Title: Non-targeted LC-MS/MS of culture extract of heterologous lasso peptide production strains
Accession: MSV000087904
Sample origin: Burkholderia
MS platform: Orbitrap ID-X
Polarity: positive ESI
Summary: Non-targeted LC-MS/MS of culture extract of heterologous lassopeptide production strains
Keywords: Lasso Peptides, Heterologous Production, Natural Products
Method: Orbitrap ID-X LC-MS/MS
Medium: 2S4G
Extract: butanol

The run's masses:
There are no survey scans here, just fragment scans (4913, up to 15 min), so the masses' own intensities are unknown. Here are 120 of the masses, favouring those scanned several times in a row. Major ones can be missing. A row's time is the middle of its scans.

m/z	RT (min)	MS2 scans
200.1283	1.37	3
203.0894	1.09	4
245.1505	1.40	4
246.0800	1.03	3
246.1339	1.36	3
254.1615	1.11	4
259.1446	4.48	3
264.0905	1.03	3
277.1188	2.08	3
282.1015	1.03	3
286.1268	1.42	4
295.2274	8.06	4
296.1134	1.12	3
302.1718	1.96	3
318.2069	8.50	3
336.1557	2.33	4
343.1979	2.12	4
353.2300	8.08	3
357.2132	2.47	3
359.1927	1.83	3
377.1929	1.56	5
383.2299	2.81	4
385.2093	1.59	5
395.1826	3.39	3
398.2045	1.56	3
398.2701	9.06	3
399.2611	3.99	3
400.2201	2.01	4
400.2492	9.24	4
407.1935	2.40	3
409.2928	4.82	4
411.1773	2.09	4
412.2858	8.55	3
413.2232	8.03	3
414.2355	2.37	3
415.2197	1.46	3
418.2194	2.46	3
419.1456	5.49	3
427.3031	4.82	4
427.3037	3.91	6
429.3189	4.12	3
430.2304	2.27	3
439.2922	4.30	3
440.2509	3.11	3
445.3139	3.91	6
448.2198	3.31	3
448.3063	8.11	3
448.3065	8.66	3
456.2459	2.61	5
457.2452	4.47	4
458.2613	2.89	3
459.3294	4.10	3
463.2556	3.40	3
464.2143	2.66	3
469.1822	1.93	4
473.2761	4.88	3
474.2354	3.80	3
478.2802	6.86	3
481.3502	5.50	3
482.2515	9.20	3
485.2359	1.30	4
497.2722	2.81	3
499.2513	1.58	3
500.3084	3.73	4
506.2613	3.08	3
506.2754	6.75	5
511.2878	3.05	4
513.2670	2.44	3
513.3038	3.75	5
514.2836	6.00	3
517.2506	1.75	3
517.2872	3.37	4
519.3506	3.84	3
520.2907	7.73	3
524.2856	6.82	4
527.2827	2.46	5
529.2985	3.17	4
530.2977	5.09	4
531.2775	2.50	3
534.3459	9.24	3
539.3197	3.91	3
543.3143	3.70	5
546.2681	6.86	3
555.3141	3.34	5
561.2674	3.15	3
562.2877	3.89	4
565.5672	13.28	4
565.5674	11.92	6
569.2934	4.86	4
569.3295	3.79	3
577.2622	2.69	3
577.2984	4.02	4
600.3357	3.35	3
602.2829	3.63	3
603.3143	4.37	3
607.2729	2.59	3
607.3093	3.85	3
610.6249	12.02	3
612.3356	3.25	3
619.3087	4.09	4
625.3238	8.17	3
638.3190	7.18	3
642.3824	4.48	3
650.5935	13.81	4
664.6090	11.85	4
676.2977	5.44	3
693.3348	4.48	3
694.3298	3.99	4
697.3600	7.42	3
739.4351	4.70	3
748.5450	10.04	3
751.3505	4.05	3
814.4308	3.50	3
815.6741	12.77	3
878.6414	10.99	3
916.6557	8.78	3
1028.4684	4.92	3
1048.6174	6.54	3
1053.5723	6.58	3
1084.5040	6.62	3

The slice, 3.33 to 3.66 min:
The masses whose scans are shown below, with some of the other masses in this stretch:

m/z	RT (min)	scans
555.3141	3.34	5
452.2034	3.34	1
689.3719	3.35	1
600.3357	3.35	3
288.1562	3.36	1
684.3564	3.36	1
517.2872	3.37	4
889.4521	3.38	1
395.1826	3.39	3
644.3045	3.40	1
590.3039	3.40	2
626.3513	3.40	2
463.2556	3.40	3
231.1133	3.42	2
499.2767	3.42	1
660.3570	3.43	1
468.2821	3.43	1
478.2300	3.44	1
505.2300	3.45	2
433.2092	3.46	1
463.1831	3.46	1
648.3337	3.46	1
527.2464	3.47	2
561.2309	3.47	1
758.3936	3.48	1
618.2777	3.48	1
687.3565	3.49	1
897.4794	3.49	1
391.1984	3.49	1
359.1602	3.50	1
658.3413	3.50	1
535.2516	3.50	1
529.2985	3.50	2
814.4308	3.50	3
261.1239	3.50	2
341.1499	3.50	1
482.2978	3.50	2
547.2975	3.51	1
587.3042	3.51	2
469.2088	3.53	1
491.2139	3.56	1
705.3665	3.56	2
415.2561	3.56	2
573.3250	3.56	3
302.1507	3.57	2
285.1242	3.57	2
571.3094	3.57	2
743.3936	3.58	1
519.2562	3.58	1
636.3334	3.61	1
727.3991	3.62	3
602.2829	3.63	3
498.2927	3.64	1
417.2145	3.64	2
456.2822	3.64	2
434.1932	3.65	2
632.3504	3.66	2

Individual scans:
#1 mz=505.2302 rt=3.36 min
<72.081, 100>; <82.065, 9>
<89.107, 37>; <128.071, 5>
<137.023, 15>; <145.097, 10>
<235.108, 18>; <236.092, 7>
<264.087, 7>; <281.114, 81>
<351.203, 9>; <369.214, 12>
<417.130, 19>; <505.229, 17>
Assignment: C24H33N4O8+; most likely C24H32N4O8 as [M+H]+. No structure assigned.
Peak formulas, by exact mass:
  72.081 C4H10N+
  82.065 C5H8N+
  89.107 C4H13N2+
  128.071 C6H10NO2+
  137.023 C7H5O3+
  145.097 C6H13N2O2+
  235.108 C12H15N2O3+
  236.092 C12H14NO4+
  264.087 C13H14NO5+
  281.114 C13H17N2O5+
  351.203 C17H27N4O4+ loss of C7H6O4
  369.214 C17H29N4O5+ loss of C7H4O3
  417.130 C20H21N2O8+ loss of C4H12N2
  505.229 C24H33N4O8+ precursor
Structure candidates for C24H32N4O8 [M+H]+, most likely first:
  NCCCCNC(=O)C(CCC(O)CNC(=O)c1cccc(O)c1O)NC(=O)c1cccc(O)c1O (in silico) (0.05)
  NCCCCNC(=O)C(NC(=O)c1cccc(O)c1O)C(O)CCCNC(=O)c1cccc(O)c1O (in silico) (0.05)
  something else (0.90)

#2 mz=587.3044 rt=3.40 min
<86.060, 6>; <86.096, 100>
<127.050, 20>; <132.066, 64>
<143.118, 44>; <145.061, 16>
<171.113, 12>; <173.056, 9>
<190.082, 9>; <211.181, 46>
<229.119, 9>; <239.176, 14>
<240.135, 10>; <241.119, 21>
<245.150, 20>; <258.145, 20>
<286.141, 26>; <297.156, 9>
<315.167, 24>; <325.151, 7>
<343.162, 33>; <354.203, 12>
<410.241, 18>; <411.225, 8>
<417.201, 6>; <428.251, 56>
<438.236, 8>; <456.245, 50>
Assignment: C25H43N6O10+; most likely C25H42N6O10 as [M+H]+. No structure assigned.
Peak formulas, by exact mass:
  86.060 C4H8NO+
  86.096 C5H12N+
  127.050 C5H7N2O2+
  132.066 C5H10NO3+
  143.118 C7H15N2O+
  145.061 C5H9N2O3+
  171.113 C8H15N2O2+
  173.056 C6H9N2O4+
  190.082 C6H12N3O4+
  211.181 C12H23N2O+
  229.119 C10H17N2O4+
  239.176 C13H23N2O2+
  240.135 C11H18N3O3+
  241.119 C11H17N2O4+
  258.145 C11H20N3O4+
  286.141 C12H20N3O5+
  297.156 C13H21N4O4+
  315.167 C13H23N4O5+
  325.151 C14H21N4O5+
  343.162 C14H23N4O6+
  354.203 C17H28N3O5+
  410.241 C19H32N5O5+ loss of C6H11NO5
  411.225 C19H31N4O6+ loss of C6H12N2O4
  417.201 C22H29N2O6+
  438.236 C20H32N5O6+ loss of C5H11NO4
  456.245 C20H34N5O7+ loss of C5H9NO3

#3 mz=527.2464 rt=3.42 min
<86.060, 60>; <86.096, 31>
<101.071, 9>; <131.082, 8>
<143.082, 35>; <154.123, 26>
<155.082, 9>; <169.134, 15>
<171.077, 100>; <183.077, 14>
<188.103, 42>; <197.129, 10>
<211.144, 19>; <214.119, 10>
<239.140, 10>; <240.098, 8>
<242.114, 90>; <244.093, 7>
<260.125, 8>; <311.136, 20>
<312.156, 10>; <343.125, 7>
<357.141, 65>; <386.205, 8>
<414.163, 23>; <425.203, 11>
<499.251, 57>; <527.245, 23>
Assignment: C22H35N6O9+; most likely C22H34N6O9 as [M+H]+. No structure assigned.
Peak formulas, by exact mass:
  86.060 C4H8NO+
  86.096 C5H12N+
  101.071 C4H9N2O+
  131.082 C5H11N2O2+
  143.082 C6H11N2O2+
  154.123 C9H16NO+
  155.082 C7H11N2O2+
  169.134 C9H17N2O+
  171.077 C7H11N2O3+
  183.077 C8H11N2O3+
  188.103 C7H14N3O3+
  197.129 C10H17N2O2+
  211.144 C11H19N2O2+
  214.119 C9H16N3O3+
  239.140 C12H19N2O3+
  240.098 C10H14N3O4+
  242.114 C10H16N3O4+
  244.093 C9H14N3O5+
  260.125 C10H18N3O5+
  311.136 C13H19N4O5+
  312.156 C14H22N3O5+
  343.125 C13H19N4O7+ loss of C9H16N2O2
  357.141 C14H21N4O7+ loss of C8H14N2O2
  414.163 C16H24N5O8+ loss of C6H11NO
  425.203 C19H29N4O7+ loss of C3H6N2O2
  499.251 C21H35N6O8+ loss of CO
  527.245 C22H35N6O9+ precursor

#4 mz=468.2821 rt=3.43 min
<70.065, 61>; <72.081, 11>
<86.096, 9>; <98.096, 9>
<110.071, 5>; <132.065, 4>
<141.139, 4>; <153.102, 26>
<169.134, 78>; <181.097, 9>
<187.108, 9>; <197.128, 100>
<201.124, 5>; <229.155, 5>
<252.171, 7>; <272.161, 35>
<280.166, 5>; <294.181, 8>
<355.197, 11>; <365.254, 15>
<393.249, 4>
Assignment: C22H38N5O6+; most likely C22H37N5O6 as [M+H]+. No structure assigned.
Peak formulas, by exact mass:
  70.065 C4H8N+
  72.081 C4H10N+
  86.096 C5H12N+
  98.096 C6H12N+
  110.071 C5H8N3+
  132.065 C5H10NO3+
  141.139 C8H17N2+
  153.102 C8H13N2O+
  169.134 C9H17N2O+
  181.097 C9H13N2O2+
  187.108 C8H15N2O3+
  197.128 C10H17N2O2+
  201.124 C9H17N2O3+
  229.155 C11H21N2O3+
  252.171 C13H22N3O2+
  272.161 C12H22N3O4+ loss of C10H16N2O2
  280.166 C14H22N3O3+ loss of C8H16N2O3
  294.181 C15H24N3O3+ loss of C7H14N2O3
  355.197 C16H27N4O5+ loss of C6H11NO
  365.254 C19H33N4O3+ loss of C3H5NO3
  393.249 C20H33N4O4+ loss of C2H5NO2

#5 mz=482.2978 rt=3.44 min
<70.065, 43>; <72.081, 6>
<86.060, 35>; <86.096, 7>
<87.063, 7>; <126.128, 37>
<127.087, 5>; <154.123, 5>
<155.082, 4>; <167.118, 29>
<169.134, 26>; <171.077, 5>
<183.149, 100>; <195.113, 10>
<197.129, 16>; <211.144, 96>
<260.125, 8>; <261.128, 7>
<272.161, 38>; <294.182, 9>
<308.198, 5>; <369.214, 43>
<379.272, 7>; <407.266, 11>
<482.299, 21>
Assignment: C23H40N5O6+; most likely C23H39N5O6 as [M+H]+. No structure assigned. Likely class: Polypeptides.
Peak formulas, by exact mass:
  70.065 C4H8N+
  72.081 C4H10N+
  86.060 C4H8NO+
  86.096 C5H12N+
  126.128 C8H16N+
  127.087 C6H11N2O+
  154.123 C9H16NO+
  155.082 C7H11N2O2+
  167.118 C9H15N2O+
  169.134 C9H17N2O+
  171.077 C7H11N2O3+
  183.149 C10H19N2O+
  195.113 C10H15N2O2+
  197.129 C10H17N2O2+
  211.144 C11H19N2O2+
  260.125 C10H18N3O5+
  261.128 C19H17O+
  272.161 C12H22N3O4+
  294.182 C15H24N3O3+ loss of C8H16N2O3
  308.198 C16H26N3O3+ loss of C7H14N2O3
  369.214 C17H29N4O5+ loss of C6H11NO
  407.266 C21H35N4O4+ loss of C2H5NO2
  482.299 C23H40N5O6+ precursor

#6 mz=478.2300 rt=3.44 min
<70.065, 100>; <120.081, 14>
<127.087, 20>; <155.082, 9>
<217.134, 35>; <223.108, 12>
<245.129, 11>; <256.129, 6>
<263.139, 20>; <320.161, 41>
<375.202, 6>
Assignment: C22H32N5O7+; most likely C22H31N5O7 as [M+H]+. No structure assigned. Likely class: Polypeptides.
Peak formulas, by exact mass:
  70.065 C4H8N+
  120.081 C8H10N+
  127.087 C6H11N2O+
  155.082 C7H11N2O2+
  217.134 C13H17N2O+
  223.108 C11H15N2O3+
  245.129 C14H17N2O2+
  256.129 C11H18N3O4+
  263.139 C14H19N2O3+
  320.161 C16H22N3O4+ loss of C6H10N2O3
  375.202 C19H27N4O4+ loss of C3H5NO3
Structure candidates for C22H31N5O7 [M+H]+, most likely first:
  CC(O)C(N)C(=O)NCC(=O)N1CCCC1C(=O)NC(Cc1ccccc1)C(=O)NCC(=O)O (in silico) (0.15)
  something else (0.85)

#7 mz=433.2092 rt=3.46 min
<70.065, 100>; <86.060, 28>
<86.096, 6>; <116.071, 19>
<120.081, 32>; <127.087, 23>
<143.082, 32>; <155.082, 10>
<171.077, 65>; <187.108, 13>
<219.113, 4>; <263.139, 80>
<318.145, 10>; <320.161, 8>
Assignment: C21H29N4O6+; most likely C21H28N4O6 as [M+H]+. No structure assigned.
Peak formulas, by exact mass:
  70.065 C4H8N+
  86.060 C4H8NO+
  86.096 C5H12N+
  116.071 C5H10NO2+
  120.081 C8H10N+
  127.087 C6H11N2O+
  143.082 C6H11N2O2+
  155.082 C7H11N2O2+
  171.077 C7H11N2O3+
  187.108 C8H15N2O3+
  219.113 C12H15N2O2+
  263.139 C14H19N2O3+ loss of C7H10N2O3
  318.145 C16H20N3O4+ loss of C5H9NO2
  320.161 C16H22N3O4+ loss of C5H7NO2
Structure candidates for C21H28N4O6 [M+H]+, most likely first:
  O=C(O)C(Cc1ccccc1)NC(=O)C1CCCN1C(=O)CNC(=O)C1CC(O)CN1 (in silico) (0.11)
  something else (0.89)

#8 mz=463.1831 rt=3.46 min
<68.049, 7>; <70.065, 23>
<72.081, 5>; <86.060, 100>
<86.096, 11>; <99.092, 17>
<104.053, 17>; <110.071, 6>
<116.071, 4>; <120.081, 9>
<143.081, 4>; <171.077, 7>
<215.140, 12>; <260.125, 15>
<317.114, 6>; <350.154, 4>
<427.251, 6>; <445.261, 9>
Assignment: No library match. Tentative formulas, best first: C22H31N4O3S2+ 0.17. Fragments with one fitting formula: 171.077 C7H11N2O3+, 120.081 C8H10N+, 110.071 C5H8N3+, 99.092 C5H11N2+, 86.096 C5H12N+, 86.060 C4H8NO+, 72.081 C4H10N+, 70.065 C4H8N+, 68.049 C4H6N+. Often a marker: 70.065 (proline immonium); isomers are possible.

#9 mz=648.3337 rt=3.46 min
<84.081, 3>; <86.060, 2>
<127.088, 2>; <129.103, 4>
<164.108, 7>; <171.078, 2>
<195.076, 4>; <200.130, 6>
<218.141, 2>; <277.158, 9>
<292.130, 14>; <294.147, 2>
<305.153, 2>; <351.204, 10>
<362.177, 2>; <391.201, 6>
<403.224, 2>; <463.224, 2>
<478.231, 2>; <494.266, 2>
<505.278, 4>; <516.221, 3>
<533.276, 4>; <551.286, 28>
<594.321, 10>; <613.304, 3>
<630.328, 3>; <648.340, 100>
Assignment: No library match. No confident formula. Fragments with one fitting formula: 129.103 C6H13N2O+, 86.060 C4H8NO+, 84.081 C5H10N+.

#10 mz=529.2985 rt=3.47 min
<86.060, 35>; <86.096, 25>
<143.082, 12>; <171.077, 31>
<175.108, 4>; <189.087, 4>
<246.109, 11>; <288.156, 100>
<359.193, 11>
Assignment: C23H41N6O8+; most likely C23H40N6O8 as [M+H]+. No structure assigned.
Peak formulas, by exact mass:
  86.060 C4H8NO+
  86.096 C5H12N+
  143.082 C6H11N2O2+
  171.077 C7H11N2O3+
  175.108 C7H15N2O3+
  189.087 C7H13N2O4+
  246.109 C9H16N3O5+
  288.156 C12H22N3O5+
  359.193 C15H27N4O6+ loss of C8H14N2O2

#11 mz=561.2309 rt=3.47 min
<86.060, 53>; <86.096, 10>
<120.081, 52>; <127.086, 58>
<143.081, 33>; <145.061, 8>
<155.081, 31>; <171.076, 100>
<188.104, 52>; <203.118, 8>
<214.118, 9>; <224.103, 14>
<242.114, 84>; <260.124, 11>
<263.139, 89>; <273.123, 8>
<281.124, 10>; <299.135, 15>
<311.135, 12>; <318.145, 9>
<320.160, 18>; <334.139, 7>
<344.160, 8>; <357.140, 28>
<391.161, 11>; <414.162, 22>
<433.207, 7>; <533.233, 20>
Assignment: C25H33N6O9+; most likely C25H32N6O9 as [M+H]+. No structure assigned. Likely class: Carboxylic acids and derivatives.
Peak formulas, by exact mass:
  86.060 C4H8NO+
  86.096 C5H12N+
  120.081 C8H10N+
  127.086 C6H11N2O+
  143.081 C6H11N2O2+
  145.061 C5H9N2O3+
  155.081 C7H11N2O2+
  171.076 C7H11N2O3+
  203.118 C12H15N2O+
  214.118 C9H16N3O3+
  224.103 C10H14N3O3+
  242.114 C10H16N3O4+
  260.124 C10H18N3O5+
  263.139 C14H19N2O3+
  273.123 C15H17N2O3+
  299.135 C12H19N4O5+
  318.145 C16H20N3O4+
  320.160 C16H22N3O4+
  334.139 C16H20N3O5+
  344.160 C18H22N3O4+
  357.140 C14H21N4O7+
  391.161 C18H23N4O6+ loss of C7H10N2O3
  414.162 C16H24N5O8+ loss of C9H9NO
Structure candidates for C25H32N6O9 [M+H]+, most likely first:
  CC1NC(=O)CNC(=O)C2CC(O)CN2C(=O)C(Cc2ccccc2)NC(=O)CNC(=O)C(CC(=O)O)NC1=O (in silico) (0.22)
  something else (0.78)

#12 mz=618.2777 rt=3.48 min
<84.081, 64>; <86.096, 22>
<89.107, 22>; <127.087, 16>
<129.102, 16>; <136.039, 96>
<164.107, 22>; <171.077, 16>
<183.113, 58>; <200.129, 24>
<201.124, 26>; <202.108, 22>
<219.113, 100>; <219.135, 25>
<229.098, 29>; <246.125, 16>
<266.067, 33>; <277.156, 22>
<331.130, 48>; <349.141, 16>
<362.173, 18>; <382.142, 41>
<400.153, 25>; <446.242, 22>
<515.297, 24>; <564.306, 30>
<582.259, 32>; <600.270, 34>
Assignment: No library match. No confident formula. Fragments with one fitting formula: 171.077 C7H11N2O3+, 164.107 C10H14NO+, 129.102 C6H13N2O+, 127.087 C6H11N2O+, 89.107 C4H13N2+, 86.096 C5H12N+, 84.081 C5H10N+. Often a marker: 86.096 (leucine or isoleucine immonium), 84.081 (lysine or pipecolate immonium); isomers are possible.

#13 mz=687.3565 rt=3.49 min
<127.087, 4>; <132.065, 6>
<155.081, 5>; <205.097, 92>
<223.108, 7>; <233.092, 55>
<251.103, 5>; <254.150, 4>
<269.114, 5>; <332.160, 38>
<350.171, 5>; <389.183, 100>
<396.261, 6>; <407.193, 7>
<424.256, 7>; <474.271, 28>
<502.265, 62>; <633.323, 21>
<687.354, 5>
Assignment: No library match. Tentative formulas, best first: C30H51N6O12+ 0.08. Losses from the precursor: 3 H2O to 633.323. Fragments with one fitting formula: 155.081 C7H11N2O2+, 132.065 C5H10NO3+.

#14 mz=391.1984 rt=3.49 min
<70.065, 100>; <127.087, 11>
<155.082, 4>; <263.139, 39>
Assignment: C19H27N4O5+; most likely C19H26N4O5 as [M+H]+. No structure assigned.
Peak formulas, by exact mass:
  70.065 C4H8N+
  127.087 C6H11N2O+
  155.082 C7H11N2O2+
  263.139 C14H19N2O3+ loss of C5H8N2O2
Structure candidates for C19H26N4O5 [M+H]+, most likely first:
  CC(N)C(=O)NCC(=O)N1CCCC1C(=O)NC(Cc1ccccc1)C(=O)O (in silico) (0.20)
  something else (0.80)

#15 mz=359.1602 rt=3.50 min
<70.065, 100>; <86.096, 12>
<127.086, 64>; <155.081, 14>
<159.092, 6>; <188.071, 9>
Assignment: Ion formula probably C19H23N2O5+.
Peak formulas, by exact mass:
  70.065 C4H8N+
  86.096 C5H12N+
  127.086 C6H11N2O+
  155.081 C7H11N2O2+
  159.092 C10H11N2+
  188.071 C11H10NO2+ loss of C8H13NO3

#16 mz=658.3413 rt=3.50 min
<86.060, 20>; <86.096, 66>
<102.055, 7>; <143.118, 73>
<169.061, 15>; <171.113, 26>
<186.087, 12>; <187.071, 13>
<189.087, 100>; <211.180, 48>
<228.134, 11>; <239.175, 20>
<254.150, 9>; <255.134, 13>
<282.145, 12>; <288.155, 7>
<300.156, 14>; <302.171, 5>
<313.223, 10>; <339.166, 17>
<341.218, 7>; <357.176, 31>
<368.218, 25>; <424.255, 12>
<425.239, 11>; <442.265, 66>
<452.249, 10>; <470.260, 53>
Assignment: C28H48N7O11+; most likely C28H47N7O11 as [M+H]+. No structure assigned.
Peak formulas, by exact mass:
  86.060 C4H8NO+
  86.096 C5H12N+
  102.055 C4H8NO2+
  143.118 C7H15N2O+
  169.061 C7H9N2O3+
  171.113 C8H15N2O2+
  186.087 C7H12N3O3+
  187.071 C7H11N2O4+
  189.087 C7H13N2O4+
  211.180 C12H23N2O+
  228.134 C10H18N3O3+
  239.175 C13H23N2O2+
  254.150 C12H20N3O3+
  255.134 C12H19N2O4+
  282.145 C13H20N3O4+
  288.155 C12H22N3O5+
  300.156 C13H22N3O5+
  302.171 C13H24N3O5+
  313.223 C15H29N4O3+
  368.218 C18H30N3O5+

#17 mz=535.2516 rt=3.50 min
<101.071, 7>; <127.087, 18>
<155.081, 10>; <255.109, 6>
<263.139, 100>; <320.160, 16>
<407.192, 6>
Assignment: C24H35N6O8+; most likely C24H34N6O8 as [M+H]+. No structure assigned. Likely class: Polypeptides.
Peak formulas, by exact mass:
  101.071 C4H9N2O+
  127.087 C6H11N2O+
  155.081 C7H11N2O2+
  255.109 C10H15N4O4+
  263.139 C14H19N2O3+
  320.160 C16H22N3O4+
  407.192 C19H27N4O6+ loss of C5H8N2O2

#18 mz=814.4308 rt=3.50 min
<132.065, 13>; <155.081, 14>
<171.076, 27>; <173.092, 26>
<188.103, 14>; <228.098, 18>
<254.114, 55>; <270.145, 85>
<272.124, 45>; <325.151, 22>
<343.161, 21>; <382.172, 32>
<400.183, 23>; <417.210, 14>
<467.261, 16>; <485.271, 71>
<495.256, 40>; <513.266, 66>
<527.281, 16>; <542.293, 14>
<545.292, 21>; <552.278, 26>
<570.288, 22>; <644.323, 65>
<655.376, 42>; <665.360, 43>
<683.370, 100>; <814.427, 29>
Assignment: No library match. No confident formula. Fragments with one fitting formula: 173.092 C7H13N2O3+, 171.076 C7H11N2O3+, 155.081 C7H11N2O2+, 132.065 C5H10NO3+.

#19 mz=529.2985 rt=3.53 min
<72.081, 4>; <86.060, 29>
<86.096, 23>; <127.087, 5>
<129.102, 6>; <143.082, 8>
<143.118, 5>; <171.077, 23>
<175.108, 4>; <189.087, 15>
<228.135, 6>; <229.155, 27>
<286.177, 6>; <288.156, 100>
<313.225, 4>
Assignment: C23H41N6O8+; most likely C23H40N6O8 as [M+H]+. No structure assigned.
Peak formulas, by exact mass:
  72.081 C4H10N+
  86.060 C4H8NO+
  86.096 C5H12N+
  127.087 C6H11N2O+
  129.102 C6H13N2O+
  143.082 C6H11N2O2+
  143.118 C7H15N2O+
  171.077 C7H11N2O3+
  175.108 C7H15N2O3+
  189.087 C7H13N2O4+
  228.135 C10H18N3O3+
  229.155 C11H21N2O3+
  286.177 C13H24N3O4+
  288.156 C12H22N3O5+

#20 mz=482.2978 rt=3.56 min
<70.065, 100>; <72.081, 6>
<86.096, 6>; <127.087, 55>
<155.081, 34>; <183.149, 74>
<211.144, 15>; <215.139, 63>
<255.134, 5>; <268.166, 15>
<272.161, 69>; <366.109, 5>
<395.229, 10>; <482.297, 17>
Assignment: C23H40N5O6+; most likely C23H39N5O6 as [M+H]+. No structure assigned.
Peak formulas, by exact mass:
  70.065 C4H8N+
  72.081 C4H10N+
  86.096 C5H12N+
  127.087 C6H11N2O+
  155.081 C7H11N2O2+
  183.149 C10H19N2O+
  211.144 C11H19N2O2+
  215.139 C10H19N2O3+
  255.134 C12H19N2O4+
  268.166 C13H22N3O3+
  272.161 C12H22N3O4+
  395.229 C19H31N4O5+ loss of C4H9NO
  482.297 C23H40N5O6+ precursor
Structure candidates for C23H39N5O6 [M+H]+, most likely first:
  CC(C)CC(NC(=O)C1CCCN1)C(=O)NCC(=O)N1CCCC1C(=O)NC(C(=O)O)C(C)C (in silico) (0.09)
  CCC(C)C(NC(=O)C1CCCN1)C(=O)NCC(=O)N1CCCC1C(=O)NC(C(=O)O)C(C)C (in silico) (0.07)
  something else (0.84)

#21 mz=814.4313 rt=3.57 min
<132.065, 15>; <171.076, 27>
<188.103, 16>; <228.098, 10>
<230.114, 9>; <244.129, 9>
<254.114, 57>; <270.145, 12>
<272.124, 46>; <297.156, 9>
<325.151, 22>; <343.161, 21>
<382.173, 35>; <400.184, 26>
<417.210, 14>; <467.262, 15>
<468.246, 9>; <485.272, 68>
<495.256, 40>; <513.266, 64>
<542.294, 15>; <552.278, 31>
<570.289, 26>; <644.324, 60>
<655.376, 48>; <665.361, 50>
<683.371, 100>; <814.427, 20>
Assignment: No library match. No confident formula. Fragments with one fitting formula: 171.076 C7H11N2O3+, 132.065 C5H10NO3+.

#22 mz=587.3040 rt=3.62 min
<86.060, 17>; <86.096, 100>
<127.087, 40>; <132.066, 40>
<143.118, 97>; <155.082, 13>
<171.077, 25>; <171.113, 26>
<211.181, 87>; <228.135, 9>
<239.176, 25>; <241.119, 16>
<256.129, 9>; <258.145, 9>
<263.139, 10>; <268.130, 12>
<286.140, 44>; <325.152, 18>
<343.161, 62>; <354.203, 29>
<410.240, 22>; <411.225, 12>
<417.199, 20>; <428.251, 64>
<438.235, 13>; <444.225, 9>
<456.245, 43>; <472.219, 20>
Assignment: C25H43N6O10+; most likely C25H42N6O10 as [M+H]+. No structure assigned.
Peak formulas, by exact mass:
  86.060 C4H8NO+
  86.096 C5H12N+
  127.087 C6H11N2O+
  132.066 C5H10NO3+
  143.118 C7H15N2O+
  155.082 C7H11N2O2+
  171.077 C7H11N2O3+
  171.113 C8H15N2O2+
  211.181 C12H23N2O+
  228.135 C10H18N3O3+
  239.176 C13H23N2O2+
  241.119 C11H17N2O4+
  256.129 C11H18N3O4+
  258.145 C11H20N3O4+
  263.139 C14H19N2O3+
  268.130 C12H18N3O4+
  286.140 C12H20N3O5+
  343.161 C14H23N4O6+
  354.203 C17H28N3O5+
  411.225 C19H31N4O6+ loss of C6H12N2O4
  417.199 C17H29N4O8+ loss of C8H14N2O2
  456.245 C20H34N5O7+ loss of C5H9NO3

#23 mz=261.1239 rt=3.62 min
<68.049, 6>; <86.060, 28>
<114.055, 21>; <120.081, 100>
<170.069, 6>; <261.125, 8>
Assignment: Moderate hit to cyclo(Phe-4-Hyp), O=C1NC(Cc2ccccc2)C(=O)N2CC(O)CC12; C14H16N2O3 as [M+H]+. The formula is firmer than the structure. Alternative with the same formula: cyclo(-L-Phe-D-6-Hyp) (O=C1C(Cc2ccccc2)NC(=O)C2(O)CCCN12).
Peak formulas, by exact mass:
  114.055 C5H8NO2+ loss of C9H9NO
  120.081 C8H10N+ loss of C6H7NO3
  261.125 C14H17N2O3+ precursor

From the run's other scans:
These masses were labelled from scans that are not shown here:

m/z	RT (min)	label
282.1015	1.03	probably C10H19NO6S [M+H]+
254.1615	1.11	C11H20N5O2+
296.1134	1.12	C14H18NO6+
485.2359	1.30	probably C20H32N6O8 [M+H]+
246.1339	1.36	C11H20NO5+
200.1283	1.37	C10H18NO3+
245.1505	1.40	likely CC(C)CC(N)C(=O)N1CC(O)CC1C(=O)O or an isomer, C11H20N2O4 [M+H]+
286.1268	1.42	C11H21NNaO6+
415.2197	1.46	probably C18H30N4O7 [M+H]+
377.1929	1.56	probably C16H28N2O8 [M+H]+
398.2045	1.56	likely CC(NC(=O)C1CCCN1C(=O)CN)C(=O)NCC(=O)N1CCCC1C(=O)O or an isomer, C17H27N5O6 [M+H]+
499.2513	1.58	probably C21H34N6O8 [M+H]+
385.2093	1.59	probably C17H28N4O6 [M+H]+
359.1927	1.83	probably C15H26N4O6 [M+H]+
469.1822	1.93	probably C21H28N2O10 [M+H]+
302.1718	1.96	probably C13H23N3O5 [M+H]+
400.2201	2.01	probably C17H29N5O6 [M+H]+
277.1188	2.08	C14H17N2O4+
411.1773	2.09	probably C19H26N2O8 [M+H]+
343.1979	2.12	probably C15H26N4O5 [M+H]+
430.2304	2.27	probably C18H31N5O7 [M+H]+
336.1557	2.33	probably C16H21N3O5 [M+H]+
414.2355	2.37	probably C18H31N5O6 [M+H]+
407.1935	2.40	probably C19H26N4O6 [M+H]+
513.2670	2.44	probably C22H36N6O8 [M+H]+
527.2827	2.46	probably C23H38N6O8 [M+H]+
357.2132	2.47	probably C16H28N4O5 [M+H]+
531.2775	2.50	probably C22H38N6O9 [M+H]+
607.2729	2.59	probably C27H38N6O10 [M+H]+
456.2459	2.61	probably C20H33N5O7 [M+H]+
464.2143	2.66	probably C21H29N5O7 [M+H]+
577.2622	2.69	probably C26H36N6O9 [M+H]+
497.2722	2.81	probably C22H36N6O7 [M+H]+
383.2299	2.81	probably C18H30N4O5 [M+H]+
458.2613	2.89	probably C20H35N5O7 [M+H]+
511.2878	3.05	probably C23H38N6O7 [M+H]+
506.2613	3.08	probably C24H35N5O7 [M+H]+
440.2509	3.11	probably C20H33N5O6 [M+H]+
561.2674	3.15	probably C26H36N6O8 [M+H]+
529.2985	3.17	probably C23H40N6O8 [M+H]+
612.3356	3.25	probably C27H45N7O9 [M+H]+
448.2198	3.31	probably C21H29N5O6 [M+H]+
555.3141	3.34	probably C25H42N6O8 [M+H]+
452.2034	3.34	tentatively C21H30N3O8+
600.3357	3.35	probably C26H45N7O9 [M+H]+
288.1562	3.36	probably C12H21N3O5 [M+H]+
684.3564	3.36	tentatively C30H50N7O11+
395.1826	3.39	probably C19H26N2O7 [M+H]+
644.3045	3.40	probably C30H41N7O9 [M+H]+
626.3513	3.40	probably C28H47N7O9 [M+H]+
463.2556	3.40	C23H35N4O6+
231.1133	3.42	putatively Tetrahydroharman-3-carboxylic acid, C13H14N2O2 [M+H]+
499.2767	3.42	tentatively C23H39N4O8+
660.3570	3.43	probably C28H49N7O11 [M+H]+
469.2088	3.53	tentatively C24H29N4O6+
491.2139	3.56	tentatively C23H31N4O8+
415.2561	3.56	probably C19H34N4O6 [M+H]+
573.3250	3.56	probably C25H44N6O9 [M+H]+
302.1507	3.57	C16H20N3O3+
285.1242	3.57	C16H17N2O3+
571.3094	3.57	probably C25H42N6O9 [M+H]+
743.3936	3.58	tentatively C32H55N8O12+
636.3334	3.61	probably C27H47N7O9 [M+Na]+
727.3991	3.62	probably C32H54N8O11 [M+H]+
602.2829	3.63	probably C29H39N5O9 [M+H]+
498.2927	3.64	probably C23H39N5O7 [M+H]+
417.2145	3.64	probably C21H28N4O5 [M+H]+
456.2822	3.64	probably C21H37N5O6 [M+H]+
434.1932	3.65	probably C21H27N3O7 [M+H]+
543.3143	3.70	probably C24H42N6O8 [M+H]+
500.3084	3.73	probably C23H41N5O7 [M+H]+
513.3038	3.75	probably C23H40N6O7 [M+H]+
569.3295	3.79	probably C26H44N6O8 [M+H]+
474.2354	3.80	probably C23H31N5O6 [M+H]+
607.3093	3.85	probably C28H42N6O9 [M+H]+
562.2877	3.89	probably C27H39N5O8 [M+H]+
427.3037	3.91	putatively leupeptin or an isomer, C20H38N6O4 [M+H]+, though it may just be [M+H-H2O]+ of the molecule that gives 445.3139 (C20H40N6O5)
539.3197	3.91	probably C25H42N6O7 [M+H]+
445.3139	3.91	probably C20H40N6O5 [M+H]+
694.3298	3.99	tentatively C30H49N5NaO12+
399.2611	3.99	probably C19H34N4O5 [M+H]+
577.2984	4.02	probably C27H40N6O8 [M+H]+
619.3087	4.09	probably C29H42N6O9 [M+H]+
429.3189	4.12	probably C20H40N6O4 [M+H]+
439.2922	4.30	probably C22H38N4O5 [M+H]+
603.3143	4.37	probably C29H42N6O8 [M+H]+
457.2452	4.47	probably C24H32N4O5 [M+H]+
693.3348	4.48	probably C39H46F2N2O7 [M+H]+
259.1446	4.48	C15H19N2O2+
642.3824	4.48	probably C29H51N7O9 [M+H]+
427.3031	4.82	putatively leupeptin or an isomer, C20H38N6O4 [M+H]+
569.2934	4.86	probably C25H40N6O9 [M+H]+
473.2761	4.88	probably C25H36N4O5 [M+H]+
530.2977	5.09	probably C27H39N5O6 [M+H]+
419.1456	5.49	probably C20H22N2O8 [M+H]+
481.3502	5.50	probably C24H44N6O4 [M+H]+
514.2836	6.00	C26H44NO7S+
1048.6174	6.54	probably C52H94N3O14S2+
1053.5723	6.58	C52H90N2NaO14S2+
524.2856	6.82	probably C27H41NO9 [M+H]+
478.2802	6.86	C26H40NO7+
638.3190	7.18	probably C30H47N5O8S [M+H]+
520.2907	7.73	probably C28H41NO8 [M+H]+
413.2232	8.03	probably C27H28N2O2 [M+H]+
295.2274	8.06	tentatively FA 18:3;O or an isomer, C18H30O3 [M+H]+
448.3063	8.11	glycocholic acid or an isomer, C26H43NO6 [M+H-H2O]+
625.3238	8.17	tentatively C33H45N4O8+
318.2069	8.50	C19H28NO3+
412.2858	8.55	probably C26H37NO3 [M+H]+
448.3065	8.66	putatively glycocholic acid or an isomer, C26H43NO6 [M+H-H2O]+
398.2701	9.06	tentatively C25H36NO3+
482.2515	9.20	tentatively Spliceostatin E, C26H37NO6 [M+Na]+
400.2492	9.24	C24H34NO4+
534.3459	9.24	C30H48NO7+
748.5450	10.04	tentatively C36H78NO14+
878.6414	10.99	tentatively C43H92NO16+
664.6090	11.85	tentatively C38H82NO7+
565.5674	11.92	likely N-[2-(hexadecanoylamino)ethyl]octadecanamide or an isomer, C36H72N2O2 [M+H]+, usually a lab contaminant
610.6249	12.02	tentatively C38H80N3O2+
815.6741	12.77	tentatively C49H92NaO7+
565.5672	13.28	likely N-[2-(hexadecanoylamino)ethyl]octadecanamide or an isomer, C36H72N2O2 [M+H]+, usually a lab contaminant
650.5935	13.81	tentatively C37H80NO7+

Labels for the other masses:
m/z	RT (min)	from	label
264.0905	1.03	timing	probably [M+H-H2O]+ of the molecule that gives 282.1015 (C10H19NO6S)
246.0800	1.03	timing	probably [M+H-2H2O]+ of the molecule that gives 282.1015 (C10H19NO6S)
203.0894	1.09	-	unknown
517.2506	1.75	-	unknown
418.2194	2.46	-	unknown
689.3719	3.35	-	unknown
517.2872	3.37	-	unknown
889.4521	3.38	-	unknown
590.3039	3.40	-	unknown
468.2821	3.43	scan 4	probably C22H37N5O6 [M+H]+
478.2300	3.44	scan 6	probably C22H31N5O7 [M+H]+
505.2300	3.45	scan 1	probably C24H32N4O8 [M+H]+
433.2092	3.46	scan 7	probably C21H28N4O6 [M+H]+
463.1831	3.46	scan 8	unknown
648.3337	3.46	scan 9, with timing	probably [M+Na]+ of the molecule that gives 626.3513 (C28H47N7O9)
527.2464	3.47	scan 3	probably C22H34N6O9 [M+H]+
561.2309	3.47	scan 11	probably C25H32N6O9 [M+H]+
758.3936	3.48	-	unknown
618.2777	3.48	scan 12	unknown
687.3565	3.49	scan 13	unknown
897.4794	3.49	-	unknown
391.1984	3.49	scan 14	probably C19H26N4O5 [M+H]+
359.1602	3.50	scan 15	tentatively C19H23N2O5+
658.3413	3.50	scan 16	probably C28H47N7O11 [M+H]+
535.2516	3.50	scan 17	probably C24H34N6O8 [M+H]+
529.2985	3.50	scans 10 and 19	probably C23H40N6O8 [M+H]+
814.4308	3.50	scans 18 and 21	unknown
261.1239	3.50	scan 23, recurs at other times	tentatively cyclo(Phe-4-Hyp) or an isomer, C14H16N2O3 [M+H]+ (perhaps background, or a peak's tail)
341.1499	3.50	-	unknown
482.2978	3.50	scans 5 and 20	probably C23H39N5O6 [M+H]+
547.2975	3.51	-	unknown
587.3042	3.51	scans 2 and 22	probably C25H42N6O10 [M+H]+
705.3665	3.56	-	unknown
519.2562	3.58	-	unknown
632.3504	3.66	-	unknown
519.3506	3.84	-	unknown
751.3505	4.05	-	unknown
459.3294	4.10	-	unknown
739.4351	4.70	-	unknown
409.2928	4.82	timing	probably [M+H-H2O]+ of the molecule that gives 427.3031 (putatively leupeptin or an isomer)
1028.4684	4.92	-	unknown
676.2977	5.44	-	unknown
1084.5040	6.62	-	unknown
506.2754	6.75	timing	probably [M+H-H2O]+ of the molecule that gives 524.2856 (C27H41NO9)
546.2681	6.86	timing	probably [M+Na]+ of the molecule that gives 524.2856 (C27H41NO9)
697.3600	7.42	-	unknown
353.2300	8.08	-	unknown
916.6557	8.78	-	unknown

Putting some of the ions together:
- At 1.03 min, 3 masses probably come from one molecule, C10H19NO6S: 282.1015 [M+H]+, 264.0905 [M+H-H2O]+ and 246.0800 [M+H-2H2O]+.
- At 3.40 min, 2 masses probably come from one molecule, C28H47N7O9: 626.3513 [M+H]+ and 648.3337 [M+Na]+.
- At 4.82 min, 2 masses probably come from one molecule, putatively leupeptin or an isomer (C20H38N6O4): 427.3031 [M+H]+ and 409.2928 [M+H-H2O]+.
- At 6.82 min, 3 masses probably come from one molecule, C27H41NO9: 524.2856 [M+H]+, 546.2681 [M+Na]+ and 506.2754 [M+H-H2O]+.